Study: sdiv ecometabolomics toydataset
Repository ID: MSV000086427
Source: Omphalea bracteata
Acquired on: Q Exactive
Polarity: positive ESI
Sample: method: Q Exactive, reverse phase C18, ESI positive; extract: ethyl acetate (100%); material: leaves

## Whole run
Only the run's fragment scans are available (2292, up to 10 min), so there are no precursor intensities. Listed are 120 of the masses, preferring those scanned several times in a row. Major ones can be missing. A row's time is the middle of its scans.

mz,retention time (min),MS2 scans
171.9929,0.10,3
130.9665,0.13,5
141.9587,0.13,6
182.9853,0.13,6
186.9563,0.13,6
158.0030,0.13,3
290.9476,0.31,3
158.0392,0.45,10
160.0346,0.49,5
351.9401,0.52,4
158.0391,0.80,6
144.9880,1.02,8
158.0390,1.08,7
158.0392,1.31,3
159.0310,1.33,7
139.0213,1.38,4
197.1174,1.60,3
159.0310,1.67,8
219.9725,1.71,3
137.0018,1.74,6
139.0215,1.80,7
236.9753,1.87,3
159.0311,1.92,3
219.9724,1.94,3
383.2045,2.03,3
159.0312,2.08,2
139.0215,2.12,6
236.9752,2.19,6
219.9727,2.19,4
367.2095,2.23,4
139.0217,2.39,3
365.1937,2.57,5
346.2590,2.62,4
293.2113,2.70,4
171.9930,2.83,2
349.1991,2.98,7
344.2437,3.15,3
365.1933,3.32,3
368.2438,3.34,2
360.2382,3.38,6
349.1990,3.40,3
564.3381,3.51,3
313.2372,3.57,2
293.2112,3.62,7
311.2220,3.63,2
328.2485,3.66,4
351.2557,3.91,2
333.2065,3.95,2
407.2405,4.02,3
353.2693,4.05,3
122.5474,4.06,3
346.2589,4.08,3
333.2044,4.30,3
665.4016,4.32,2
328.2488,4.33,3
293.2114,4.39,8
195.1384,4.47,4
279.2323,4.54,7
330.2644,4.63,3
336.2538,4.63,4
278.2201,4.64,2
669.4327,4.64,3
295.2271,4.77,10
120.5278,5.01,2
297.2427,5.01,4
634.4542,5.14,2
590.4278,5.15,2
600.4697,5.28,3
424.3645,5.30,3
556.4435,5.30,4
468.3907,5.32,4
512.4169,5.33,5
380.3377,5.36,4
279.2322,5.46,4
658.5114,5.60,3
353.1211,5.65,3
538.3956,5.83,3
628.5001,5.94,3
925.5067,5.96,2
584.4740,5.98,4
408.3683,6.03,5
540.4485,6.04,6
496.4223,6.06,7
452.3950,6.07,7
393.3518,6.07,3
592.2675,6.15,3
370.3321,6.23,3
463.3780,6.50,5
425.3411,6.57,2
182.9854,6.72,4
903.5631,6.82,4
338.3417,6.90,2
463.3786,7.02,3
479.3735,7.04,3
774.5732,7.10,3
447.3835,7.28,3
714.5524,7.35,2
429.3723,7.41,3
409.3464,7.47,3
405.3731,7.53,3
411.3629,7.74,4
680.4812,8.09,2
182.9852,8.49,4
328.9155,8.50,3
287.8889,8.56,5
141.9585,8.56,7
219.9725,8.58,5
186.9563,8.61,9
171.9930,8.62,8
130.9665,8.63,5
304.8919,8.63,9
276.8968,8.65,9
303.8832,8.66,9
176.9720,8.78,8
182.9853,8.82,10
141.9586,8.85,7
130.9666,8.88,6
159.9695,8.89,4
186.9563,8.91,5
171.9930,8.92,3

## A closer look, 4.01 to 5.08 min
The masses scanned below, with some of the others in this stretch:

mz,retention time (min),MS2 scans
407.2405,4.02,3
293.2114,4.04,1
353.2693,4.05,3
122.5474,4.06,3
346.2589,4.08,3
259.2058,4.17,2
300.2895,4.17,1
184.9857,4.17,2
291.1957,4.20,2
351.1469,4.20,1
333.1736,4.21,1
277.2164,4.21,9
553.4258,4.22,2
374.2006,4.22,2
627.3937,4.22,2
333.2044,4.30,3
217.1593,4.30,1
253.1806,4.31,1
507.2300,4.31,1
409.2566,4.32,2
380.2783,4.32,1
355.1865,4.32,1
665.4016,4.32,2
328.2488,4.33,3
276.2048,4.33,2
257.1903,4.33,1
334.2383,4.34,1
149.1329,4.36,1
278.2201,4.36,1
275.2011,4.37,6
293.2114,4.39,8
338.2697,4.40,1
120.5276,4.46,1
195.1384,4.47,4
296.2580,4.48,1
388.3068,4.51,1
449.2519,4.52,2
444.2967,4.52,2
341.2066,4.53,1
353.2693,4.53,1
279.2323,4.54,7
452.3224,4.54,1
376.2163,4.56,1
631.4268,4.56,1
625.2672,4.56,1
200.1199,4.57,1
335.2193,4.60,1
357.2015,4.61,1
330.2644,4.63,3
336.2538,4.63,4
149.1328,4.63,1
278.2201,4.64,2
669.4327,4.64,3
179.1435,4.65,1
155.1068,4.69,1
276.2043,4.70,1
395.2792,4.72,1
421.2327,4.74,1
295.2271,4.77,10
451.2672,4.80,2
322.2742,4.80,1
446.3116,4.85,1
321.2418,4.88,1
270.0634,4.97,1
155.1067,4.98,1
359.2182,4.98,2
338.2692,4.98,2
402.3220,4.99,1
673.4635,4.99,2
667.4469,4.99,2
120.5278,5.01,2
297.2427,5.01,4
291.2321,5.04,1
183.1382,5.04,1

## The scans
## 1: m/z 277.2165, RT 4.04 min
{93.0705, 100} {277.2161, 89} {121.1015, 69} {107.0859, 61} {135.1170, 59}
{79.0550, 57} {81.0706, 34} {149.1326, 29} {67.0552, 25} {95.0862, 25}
The ion is C18H29O2+. (p = 1.00). Likely class: Fatty Acyls.
Peak formulas, by exact mass: 67.0552 C5H7+ | 79.0550 C6H7+ | 81.0706 C6H9+ | 93.0705 C7H9+ | 95.0862 C7H11+ | 107.0859 C8H11+ | 121.1015 C9H13+ | 135.1170 C10H15+ | 149.1326 C11H17+ | 277.2161 C18H29O2+ (precursor)

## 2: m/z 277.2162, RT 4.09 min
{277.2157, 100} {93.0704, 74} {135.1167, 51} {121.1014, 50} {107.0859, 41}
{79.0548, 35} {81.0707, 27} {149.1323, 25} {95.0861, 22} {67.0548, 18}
The ion is C18H29O2+. (p = 1.00). Likely class: Fatty Acyls.
Peak formulas, by exact mass: 67.0548 C5H7+ | 79.0548 C6H7+ | 81.0707 C6H9+ | 93.0704 C7H9+ | 95.0861 C7H11+ | 107.0859 C8H11+ | 121.1014 C9H13+ | 135.1167 C10H15+ | 149.1323 C11H17+ | 277.2157 C18H29O2+ (precursor)

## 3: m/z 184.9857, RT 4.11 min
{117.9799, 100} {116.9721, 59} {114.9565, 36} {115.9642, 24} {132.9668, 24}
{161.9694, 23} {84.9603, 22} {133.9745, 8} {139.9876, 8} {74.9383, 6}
Reads as inorganic or metal-containing ion. (p = 0.80)

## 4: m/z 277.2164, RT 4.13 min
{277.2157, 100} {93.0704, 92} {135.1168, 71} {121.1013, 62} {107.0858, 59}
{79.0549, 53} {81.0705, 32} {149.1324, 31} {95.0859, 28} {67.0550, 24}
The ion is C18H29O2+. (p = 1.00).
Peak formulas, by exact mass: 67.0550 C5H7+ | 79.0549 C6H7+ | 81.0705 C6H9+ | 93.0704 C7H9+ | 95.0859 C7H11+ | 107.0858 C8H11+ | 121.1013 C9H13+ | 135.1168 C10H15+ | 149.1324 C11H17+ | 277.2157 C18H29O2+ (precursor)

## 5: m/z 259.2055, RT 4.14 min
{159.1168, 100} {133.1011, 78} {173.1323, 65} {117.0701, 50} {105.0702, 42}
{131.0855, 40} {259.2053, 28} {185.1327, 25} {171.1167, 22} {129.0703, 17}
The ion is C18H27O+. (p = 1.00). Likely class: Fatty Acyls.
Peak formulas, by exact mass: 105.0702 C8H9+ | 117.0701 C9H9+ | 129.0703 C10H9+ | 131.0855 C10H11+ | 133.1011 C10H13+ | 159.1168 C12H15+ | 171.1167 C13H15+ | 173.1323 C13H17+ | 185.1327 C14H17+ | 259.2053 C18H27O+ (precursor)

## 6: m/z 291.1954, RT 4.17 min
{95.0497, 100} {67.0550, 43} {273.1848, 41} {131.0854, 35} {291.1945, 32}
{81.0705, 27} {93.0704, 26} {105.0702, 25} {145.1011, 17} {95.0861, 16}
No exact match. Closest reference: FA 18:3;O2 ([M+H-H2O]+ 293.2111), shifted by -2.0157 (-H2). That gives C18H27O3+. The link is tentative.
Peak formulas, by exact mass: 67.0550 C5H7+ | 81.0705 C6H9+ | 93.0704 C7H9+ | 95.0497 C6H7O+ | 95.0861 C7H11+ | 105.0702 C8H9+ | 131.0854 C10H11+ | 145.1011 C11H13+ | 273.1848 C18H25O2+ | 291.1945 C18H27O3+ (precursor)

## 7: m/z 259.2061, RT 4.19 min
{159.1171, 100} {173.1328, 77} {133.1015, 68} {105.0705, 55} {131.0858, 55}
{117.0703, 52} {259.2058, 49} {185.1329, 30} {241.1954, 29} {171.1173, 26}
The ion is C18H27O+. (p = 1.00). Likely class: Fatty Acyls.
Peak formulas, by exact mass: 105.0705 C8H9+ | 117.0703 C9H9+ | 131.0858 C10H11+ | 133.1015 C10H13+ | 159.1171 C12H15+ | 171.1173 C13H15+ | 173.1328 C13H17+ | 185.1329 C14H17+ | 241.1954 C18H25+ | 259.2058 C18H27O+ (precursor)

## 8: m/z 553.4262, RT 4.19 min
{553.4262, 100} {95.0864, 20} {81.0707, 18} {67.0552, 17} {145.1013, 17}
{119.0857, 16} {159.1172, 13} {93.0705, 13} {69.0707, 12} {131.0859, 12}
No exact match. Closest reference: Panaxatriol, CC1(C)CCCC(C)(C2CCC3(C)C2C(O)CC2C4(C)CCC(O)C(C)(C)C4C(O)CC23C)O1 ([M+H]+ 477.3938), shifted by +76.0313 (+C6H4). So [M+H]+ of C36H56O4. The link is tentative.
Peak formulas, by exact mass: 67.0552 C5H7+ | 69.0707 C5H9+ | 81.0707 C6H9+ | 93.0705 C7H9+ | 95.0864 C7H11+ | 119.0857 C9H11+ | 131.0859 C10H11+ | 145.1013 C11H13+ | 159.1172 C12H15+ | 553.4262 C36H57O4+ (precursor)

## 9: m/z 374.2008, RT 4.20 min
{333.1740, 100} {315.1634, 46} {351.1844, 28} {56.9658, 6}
Formula candidates: C18H32NO5S+, score 0.11. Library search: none.

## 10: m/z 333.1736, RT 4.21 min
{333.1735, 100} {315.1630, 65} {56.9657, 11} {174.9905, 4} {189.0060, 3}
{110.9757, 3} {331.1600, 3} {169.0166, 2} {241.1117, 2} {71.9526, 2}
Losses from the precursor: H2O to 315.1630. Formula candidates: C16H29O5S+, score 0.18. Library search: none.

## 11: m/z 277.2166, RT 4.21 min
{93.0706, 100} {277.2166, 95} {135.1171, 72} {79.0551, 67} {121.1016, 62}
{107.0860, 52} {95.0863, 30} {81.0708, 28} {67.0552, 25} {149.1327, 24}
The ion is C18H29O2+. (p = 1.00). Likely class: Fatty Acyls.
Peak formulas, by exact mass: 67.0552 C5H7+ | 79.0551 C6H7+ | 81.0708 C6H9+ | 93.0706 C7H9+ | 95.0863 C7H11+ | 107.0860 C8H11+ | 121.1016 C9H13+ | 135.1171 C10H15+ | 149.1327 C11H17+ | 277.2166 C18H29O2+ (precursor)

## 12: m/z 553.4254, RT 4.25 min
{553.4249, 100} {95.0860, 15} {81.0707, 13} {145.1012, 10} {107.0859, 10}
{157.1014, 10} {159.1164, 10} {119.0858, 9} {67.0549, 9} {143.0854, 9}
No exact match. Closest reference: Panaxatriol, CC1(C)CCCC(C)(C2CCC3(C)C2C(O)CC2C4(C)CCC(O)C(C)(C)C4C(O)CC23C)O1 ([M+H]+ 477.3938), shifted by +76.0313 (+C6H4). Likely C36H56O4, observed as [M+H]+. Treat the relationship as a lead only.
Peak formulas, by exact mass: 67.0549 C5H7+ | 81.0707 C6H9+ | 95.0860 C7H11+ | 107.0859 C8H11+ | 119.0858 C9H11+ | 143.0854 C11H11+ | 145.1012 C11H13+ | 157.1014 C12H13+ | 553.4249 C36H57O4+ (precursor)

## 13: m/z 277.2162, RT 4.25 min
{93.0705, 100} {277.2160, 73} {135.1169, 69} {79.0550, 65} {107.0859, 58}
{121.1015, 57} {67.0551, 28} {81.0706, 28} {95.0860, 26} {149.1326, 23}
The ion is C18H29O2+. (p = 1.00). Likely class: Fatty Acyls.
Peak formulas, by exact mass: 67.0551 C5H7+ | 79.0550 C6H7+ | 81.0706 C6H9+ | 93.0705 C7H9+ | 95.0860 C7H11+ | 107.0859 C8H11+ | 121.1015 C9H13+ | 135.1169 C10H15+ | 149.1326 C11H17+ | 277.2160 C18H29O2+ (precursor)

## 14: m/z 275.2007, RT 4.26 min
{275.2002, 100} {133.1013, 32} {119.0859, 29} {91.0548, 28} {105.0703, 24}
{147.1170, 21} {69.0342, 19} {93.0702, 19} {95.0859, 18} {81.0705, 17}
The ion is C18H27O2+. (p = 1.00).
Peak formulas, by exact mass: 69.0342 C4H5O+ | 81.0705 C6H9+ | 91.0548 C7H7+ | 93.0702 C7H9+ | 95.0859 C7H11+ | 105.0703 C8H9+ | 119.0859 C9H11+ | 133.1013 C10H13+ | 147.1170 C11H15+ | 275.2002 C18H27O2+ (precursor)

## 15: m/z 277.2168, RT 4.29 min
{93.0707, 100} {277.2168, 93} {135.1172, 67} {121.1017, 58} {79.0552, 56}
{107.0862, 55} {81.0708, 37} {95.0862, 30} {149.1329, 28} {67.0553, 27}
The ion is C18H29O2+. (p = 1.00).
Peak formulas, by exact mass: 67.0553 C5H7+ | 79.0552 C6H7+ | 81.0708 C6H9+ | 93.0707 C7H9+ | 95.0862 C7H11+ | 107.0862 C8H11+ | 121.1017 C9H13+ | 135.1172 C10H15+ | 149.1329 C11H17+ | 277.2168 C18H29O2+ (precursor)

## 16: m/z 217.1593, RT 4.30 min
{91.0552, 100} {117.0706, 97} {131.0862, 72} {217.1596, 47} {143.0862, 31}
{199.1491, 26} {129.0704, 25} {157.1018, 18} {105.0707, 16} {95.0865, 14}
The ion is C15H21O+. (p = 1.00).
Peak formulas, by exact mass: 91.0552 C7H7+ | 95.0865 C7H11+ | 105.0707 C8H9+ | 117.0706 C9H9+ | 129.0704 C10H9+ | 131.0862 C10H11+ | 143.0862 C11H11+ | 157.1018 C12H13+ | 199.1491 C15H19+ | 217.1596 C15H21O+ (precursor)

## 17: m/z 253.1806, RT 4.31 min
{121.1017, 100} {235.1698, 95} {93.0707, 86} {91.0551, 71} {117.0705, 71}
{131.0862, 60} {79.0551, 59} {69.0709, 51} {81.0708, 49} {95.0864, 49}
The ion is C15H25O3+. (p = 1.00).
Peak formulas, by exact mass: 69.0709 C5H9+ | 79.0551 C6H7+ | 81.0708 C6H9+ | 91.0551 C7H7+ | 93.0707 C7H9+ | 95.0864 C7H11+ | 117.0705 C9H9+ | 121.1017 C9H13+ | 131.0862 C10H11+ | 235.1698 C15H23O2+

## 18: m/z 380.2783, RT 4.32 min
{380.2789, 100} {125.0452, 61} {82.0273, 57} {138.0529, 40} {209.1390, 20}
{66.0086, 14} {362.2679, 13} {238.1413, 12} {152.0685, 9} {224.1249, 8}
Losses from the precursor: H2O to 362.2679. Formula: undetermined. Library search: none.

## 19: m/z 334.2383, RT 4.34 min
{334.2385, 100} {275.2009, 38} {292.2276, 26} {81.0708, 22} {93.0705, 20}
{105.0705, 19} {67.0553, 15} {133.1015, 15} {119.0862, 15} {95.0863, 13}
The ion is C20H32NO3+. (p = 1.00).
Peak formulas, by exact mass: 67.0553 C5H7+ | 81.0708 C6H9+ | 93.0705 C7H9+ | 95.0863 C7H11+ | 105.0705 C8H9+ | 119.0862 C9H11+ | 133.1015 C10H13+ | 275.2009 C18H27O2+ | 292.2276 C18H30NO2+ | 334.2385 C20H32NO3+ (precursor)

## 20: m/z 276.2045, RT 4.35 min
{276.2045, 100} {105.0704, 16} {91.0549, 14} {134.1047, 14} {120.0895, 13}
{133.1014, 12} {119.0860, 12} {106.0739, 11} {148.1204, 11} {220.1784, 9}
The ion is C18H27O2+. What was isolated is the M+1 isotope of that ion. (p = 0.98)

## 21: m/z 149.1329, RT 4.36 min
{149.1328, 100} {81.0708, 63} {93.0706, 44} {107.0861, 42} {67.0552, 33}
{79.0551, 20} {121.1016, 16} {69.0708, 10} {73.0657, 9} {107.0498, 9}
The ion is C11H17+. (p = 1.00).
Peak formulas, by exact mass: 67.0552 C5H7+ | 69.0708 C5H9+ | 79.0551 C6H7+ | 81.0708 C6H9+ | 93.0706 C7H9+ | 107.0861 C8H11+ | 121.1016 C9H13+ | 149.1328 C11H17+ (precursor)

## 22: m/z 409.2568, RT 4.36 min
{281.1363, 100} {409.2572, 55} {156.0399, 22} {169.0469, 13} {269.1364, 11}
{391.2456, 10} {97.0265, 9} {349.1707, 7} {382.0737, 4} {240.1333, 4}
Tentative composition C21H38NaO6+. (p = 0.67).
Peak formulas, by exact mass: 97.0265 C3H6NaO2+ | 169.0469 C6H10NaO4+ | 269.1364 C12H22NaO5+ | 281.1363 C13H22NaO5+ | 391.2456 C21H36NaO5+ | 409.2572 C21H38NaO6+ (precursor)

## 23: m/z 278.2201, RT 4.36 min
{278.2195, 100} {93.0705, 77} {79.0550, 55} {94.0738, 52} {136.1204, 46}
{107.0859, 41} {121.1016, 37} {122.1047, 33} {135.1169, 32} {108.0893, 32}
A weak lead: FA 18:3;O, C18H30O3, [M+H-H2O]+. What was isolated is the M+1 isotope of that ion. (p = 0.67)

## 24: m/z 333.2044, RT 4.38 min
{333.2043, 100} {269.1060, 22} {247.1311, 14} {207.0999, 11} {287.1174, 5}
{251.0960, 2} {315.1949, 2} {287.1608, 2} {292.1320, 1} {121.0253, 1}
Tentative composition C18H30NaO4+. A better scan would help confirm this.

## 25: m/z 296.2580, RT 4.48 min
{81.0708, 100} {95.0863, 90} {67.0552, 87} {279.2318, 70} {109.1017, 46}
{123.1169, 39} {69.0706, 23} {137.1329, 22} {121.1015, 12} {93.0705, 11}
The ion is C18H34NO2+. (p = 1.00).
Peak formulas, by exact mass: 67.0552 C5H7+ | 69.0706 C5H9+ | 81.0708 C6H9+ | 93.0705 C7H9+ | 95.0863 C7H11+ | 109.1017 C8H13+ | 121.1015 C9H13+ | 123.1169 C9H15+ | 137.1329 C10H17+ | 279.2318 C18H31O2+

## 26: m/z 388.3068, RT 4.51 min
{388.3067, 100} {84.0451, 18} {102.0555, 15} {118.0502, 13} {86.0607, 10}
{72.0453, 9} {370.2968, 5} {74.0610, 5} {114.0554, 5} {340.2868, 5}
The ion is C21H42NO5+. (p = 0.99).
Peak formulas, by exact mass: 72.0453 C3H6NO+ | 74.0610 C3H8NO+ | 84.0451 C4H6NO+ | 86.0607 C4H8NO+ | 102.0555 C4H8NO2+ | 114.0554 C5H8NO2+ | 118.0502 C4H8NO3+ | 340.2868 C20H38NO3+ | 370.2968 C21H40NO4+ | 388.3067 C21H42NO5+ (precursor)

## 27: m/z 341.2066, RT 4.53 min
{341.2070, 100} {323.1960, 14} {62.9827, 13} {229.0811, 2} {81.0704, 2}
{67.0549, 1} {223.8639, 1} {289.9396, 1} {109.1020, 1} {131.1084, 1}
Losses from the precursor: H2O to 323.1960. By mass alone: 109.1020 C8H13+, 81.0704 C6H9+, 67.0549 C5H7+. Formula: undetermined. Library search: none.

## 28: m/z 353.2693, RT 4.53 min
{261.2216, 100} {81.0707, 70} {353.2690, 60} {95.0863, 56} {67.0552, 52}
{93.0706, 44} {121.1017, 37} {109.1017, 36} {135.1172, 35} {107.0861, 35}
The ion is C21H37O4+. (p = 1.00).
Peak formulas, by exact mass: 67.0552 C5H7+ | 81.0707 C6H9+ | 93.0706 C7H9+ | 95.0863 C7H11+ | 107.0861 C8H11+ | 109.1017 C8H13+ | 121.1017 C9H13+ | 135.1172 C10H15+ | 261.2216 C18H29O+ | 353.2690 C21H37O4+ (precursor)

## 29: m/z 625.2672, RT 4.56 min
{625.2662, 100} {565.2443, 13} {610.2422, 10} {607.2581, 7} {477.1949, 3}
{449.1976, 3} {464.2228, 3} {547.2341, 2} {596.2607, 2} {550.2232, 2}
Ion C35H37N4O7+, likely [M+H]+ of C35H36N4O7; structure open. (p = 0.96).
Possible structures for C35H36N4O7 [M+H]+ (probability): 0.12 CC1=C(CCC(=O)O)C2=CC3=NC(=CC4=NC(=CC5=NC(=CC1=N2)C(CCC(=O)O)=C5C)C(C(C)O)=C4C)C(C)=C3CCC(=O)O (in silico) | 0.88 something else
Peak formulas, by exact mass: 464.2228 C31H30NO3+ | 550.2232 C34H32NO6+ | 565.2443 C33H33N4O5+ | 607.2581 C35H35N4O6+ | 610.2422 C34H34N4O7+• | 625.2662 C35H37N4O7+ (precursor)

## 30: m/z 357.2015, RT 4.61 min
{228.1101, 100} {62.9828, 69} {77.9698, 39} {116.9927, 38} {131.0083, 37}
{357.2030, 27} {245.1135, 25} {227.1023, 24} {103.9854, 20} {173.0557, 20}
By mass alone: 173.0557 C6H9N2O4+. Formula: undetermined. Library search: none.

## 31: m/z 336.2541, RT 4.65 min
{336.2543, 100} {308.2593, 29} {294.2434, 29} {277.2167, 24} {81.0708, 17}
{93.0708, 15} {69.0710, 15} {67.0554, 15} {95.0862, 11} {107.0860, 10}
The ion is C20H34NO3+. (p = 1.00).
Peak formulas, by exact mass: 67.0554 C5H7+ | 69.0710 C5H9+ | 81.0708 C6H9+ | 93.0708 C7H9+ | 95.0862 C7H11+ | 107.0860 C8H11+ | 277.2167 C18H29O2+ | 294.2434 C18H32NO2+ | 308.2593 C19H34NO2+ | 336.2543 C20H34NO3+ (precursor)

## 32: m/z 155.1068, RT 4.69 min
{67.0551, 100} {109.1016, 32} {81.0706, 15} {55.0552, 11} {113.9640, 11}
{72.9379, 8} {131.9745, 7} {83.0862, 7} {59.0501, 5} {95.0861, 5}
Ion C9H15O2+, likely [M+H]+ of C9H14O2; structure open. (p = 0.92).
Peak formulas, by exact mass: 55.0552 C4H7+ | 59.0501 C3H7O+ | 67.0551 C5H7+ | 81.0706 C6H9+ | 83.0862 C6H11+ | 95.0861 C7H11+ | 109.1016 C8H13+

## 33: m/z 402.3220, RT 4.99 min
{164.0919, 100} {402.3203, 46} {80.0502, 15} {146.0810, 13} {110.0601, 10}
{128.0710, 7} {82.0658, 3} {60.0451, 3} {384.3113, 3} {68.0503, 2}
Tentative composition C22H44NO5+. (p = 0.59).
Possible structures for C22H43NO5 [M+H]+ (probability): 0.10 CCCCCCCCCCCCCCCC(=O)NC1COC(CO)C(O)C1O | 0.03 CCCCCCCCCCCCCCCC(=O)N1CC(O)C(O)C(O)C1CO (in silico) | 0.87 something else
Peak formulas, by exact mass: 80.0502 C5H6N+ | 110.0601 C6H8NO+ | 128.0710 C6H10NO2+ | 146.0810 C6H12NO3+ | 164.0919 C6H14NO4+ | 402.3203 C22H44NO5+ (precursor)

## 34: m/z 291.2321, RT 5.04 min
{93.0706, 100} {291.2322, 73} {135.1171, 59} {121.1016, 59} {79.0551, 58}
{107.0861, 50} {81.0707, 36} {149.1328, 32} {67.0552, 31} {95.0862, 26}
The ion is C19H31O2+. (p = 1.00).
Peak formulas, by exact mass: 67.0552 C5H7+ | 79.0551 C6H7+ | 81.0707 C6H9+ | 93.0706 C7H9+ | 95.0862 C7H11+ | 107.0861 C8H11+ | 121.1016 C9H13+ | 135.1171 C10H15+ | 149.1328 C11H17+ | 291.2322 C19H31O2+ (precursor)

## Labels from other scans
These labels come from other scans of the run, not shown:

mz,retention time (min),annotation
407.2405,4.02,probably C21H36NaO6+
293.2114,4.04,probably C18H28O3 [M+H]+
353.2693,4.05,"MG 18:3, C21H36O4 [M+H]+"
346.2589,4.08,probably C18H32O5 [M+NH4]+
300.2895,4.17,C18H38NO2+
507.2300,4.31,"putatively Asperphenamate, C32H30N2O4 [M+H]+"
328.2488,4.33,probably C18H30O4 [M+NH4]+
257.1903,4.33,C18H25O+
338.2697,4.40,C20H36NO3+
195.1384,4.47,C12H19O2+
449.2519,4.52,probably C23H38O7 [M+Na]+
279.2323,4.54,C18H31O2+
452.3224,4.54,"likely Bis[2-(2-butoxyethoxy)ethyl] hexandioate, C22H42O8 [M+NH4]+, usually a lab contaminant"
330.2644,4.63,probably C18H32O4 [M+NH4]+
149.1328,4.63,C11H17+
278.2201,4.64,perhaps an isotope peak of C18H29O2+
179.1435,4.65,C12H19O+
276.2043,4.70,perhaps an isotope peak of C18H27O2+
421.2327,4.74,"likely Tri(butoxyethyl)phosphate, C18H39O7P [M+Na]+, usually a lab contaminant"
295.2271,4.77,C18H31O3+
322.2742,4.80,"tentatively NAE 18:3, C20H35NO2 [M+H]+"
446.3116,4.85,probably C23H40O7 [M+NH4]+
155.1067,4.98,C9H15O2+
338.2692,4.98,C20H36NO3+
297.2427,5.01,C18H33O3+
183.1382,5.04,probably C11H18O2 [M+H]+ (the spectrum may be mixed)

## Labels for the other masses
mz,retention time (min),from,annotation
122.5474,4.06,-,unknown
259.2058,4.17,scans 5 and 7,C18H27O+
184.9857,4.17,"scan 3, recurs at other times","probably an inorganic or metal-containing ion (perhaps background, or a peak's tail)"
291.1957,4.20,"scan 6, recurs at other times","C18H27O3+ (perhaps background, or a peak's tail)"
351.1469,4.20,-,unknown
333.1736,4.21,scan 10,unknown
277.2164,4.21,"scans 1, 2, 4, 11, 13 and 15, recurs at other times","C18H29O2+ (perhaps background, or a peak's tail)"
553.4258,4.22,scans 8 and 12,probably C36H56O4 [M+H]+
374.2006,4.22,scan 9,unknown
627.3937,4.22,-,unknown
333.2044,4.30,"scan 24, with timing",probably [M+Na]+ of the molecule that gives 328.2488 (C18H30O4)
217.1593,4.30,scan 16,C15H21O+
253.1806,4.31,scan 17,C15H25O3+
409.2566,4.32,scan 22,tentatively C21H38NaO6+
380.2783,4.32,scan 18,unknown
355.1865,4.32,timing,probably [M+2Na-H]+ of the molecule that gives 328.2488 (C18H30O4)
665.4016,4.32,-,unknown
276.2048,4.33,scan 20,perhaps an isotope peak of C18H27O2+
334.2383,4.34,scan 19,C20H32NO3+
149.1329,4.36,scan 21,C11H17+
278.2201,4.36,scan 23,perhaps an isotope peak of C18H29O2+
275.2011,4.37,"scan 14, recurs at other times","C18H27O2+ (perhaps background, or a peak's tail)"
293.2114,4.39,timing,probably [M+H-H2O]+ of the molecule that gives 328.2488 (C18H30O4)
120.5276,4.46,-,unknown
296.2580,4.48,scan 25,C18H34NO2+
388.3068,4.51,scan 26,C21H42NO5+
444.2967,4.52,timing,probably [M+NH4]+ of the molecule that gives 449.2519 (C23H38O7)
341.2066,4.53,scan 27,unknown
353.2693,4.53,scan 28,C21H37O4+
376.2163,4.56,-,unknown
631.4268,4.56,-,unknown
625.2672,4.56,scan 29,probably C35H36N4O7 [M+H]+
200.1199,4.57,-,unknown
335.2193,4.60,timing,probably [M+Na]+ of the molecule that gives 330.2644 (C18H32O4)
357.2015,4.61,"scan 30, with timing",probably [M+2Na-H]+ of the molecule that gives 330.2644 (C18H32O4)
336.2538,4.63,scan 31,C20H34NO3+
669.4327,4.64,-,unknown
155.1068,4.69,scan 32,probably C9H14O2 [M+H]+
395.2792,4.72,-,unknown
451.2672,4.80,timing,probably [M+Na]+ of the molecule that gives 446.3116 (C23H40O7)
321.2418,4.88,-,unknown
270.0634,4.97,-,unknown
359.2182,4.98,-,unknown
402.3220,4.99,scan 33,tentatively C22H44NO5+
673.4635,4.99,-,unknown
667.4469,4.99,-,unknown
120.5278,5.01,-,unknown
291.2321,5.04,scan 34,C19H31O2+

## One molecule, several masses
- At 4.33 min, 4 masses probably come from one molecule, C18H30O4: 328.2488 [M+NH4]+, 333.2044 [M+Na]+, 293.2114 [M+H-H2O]+ and 355.1865 [M+2Na-H]+.
- At 4.52 min, 2 masses probably come from one molecule, C23H38O7: 449.2519 [M+Na]+ and 444.2967 [M+NH4]+.
- At 4.63 min, 3 masses probably come from one molecule, C18H32O4: 330.2644 [M+NH4]+, 335.2193 [M+Na]+ and 357.2015 [M+2Na-H]+.
- At 4.85 min, 2 masses probably come from one molecule, C23H40O7: 446.3116 [M+NH4]+ and 451.2672 [M+Na]+.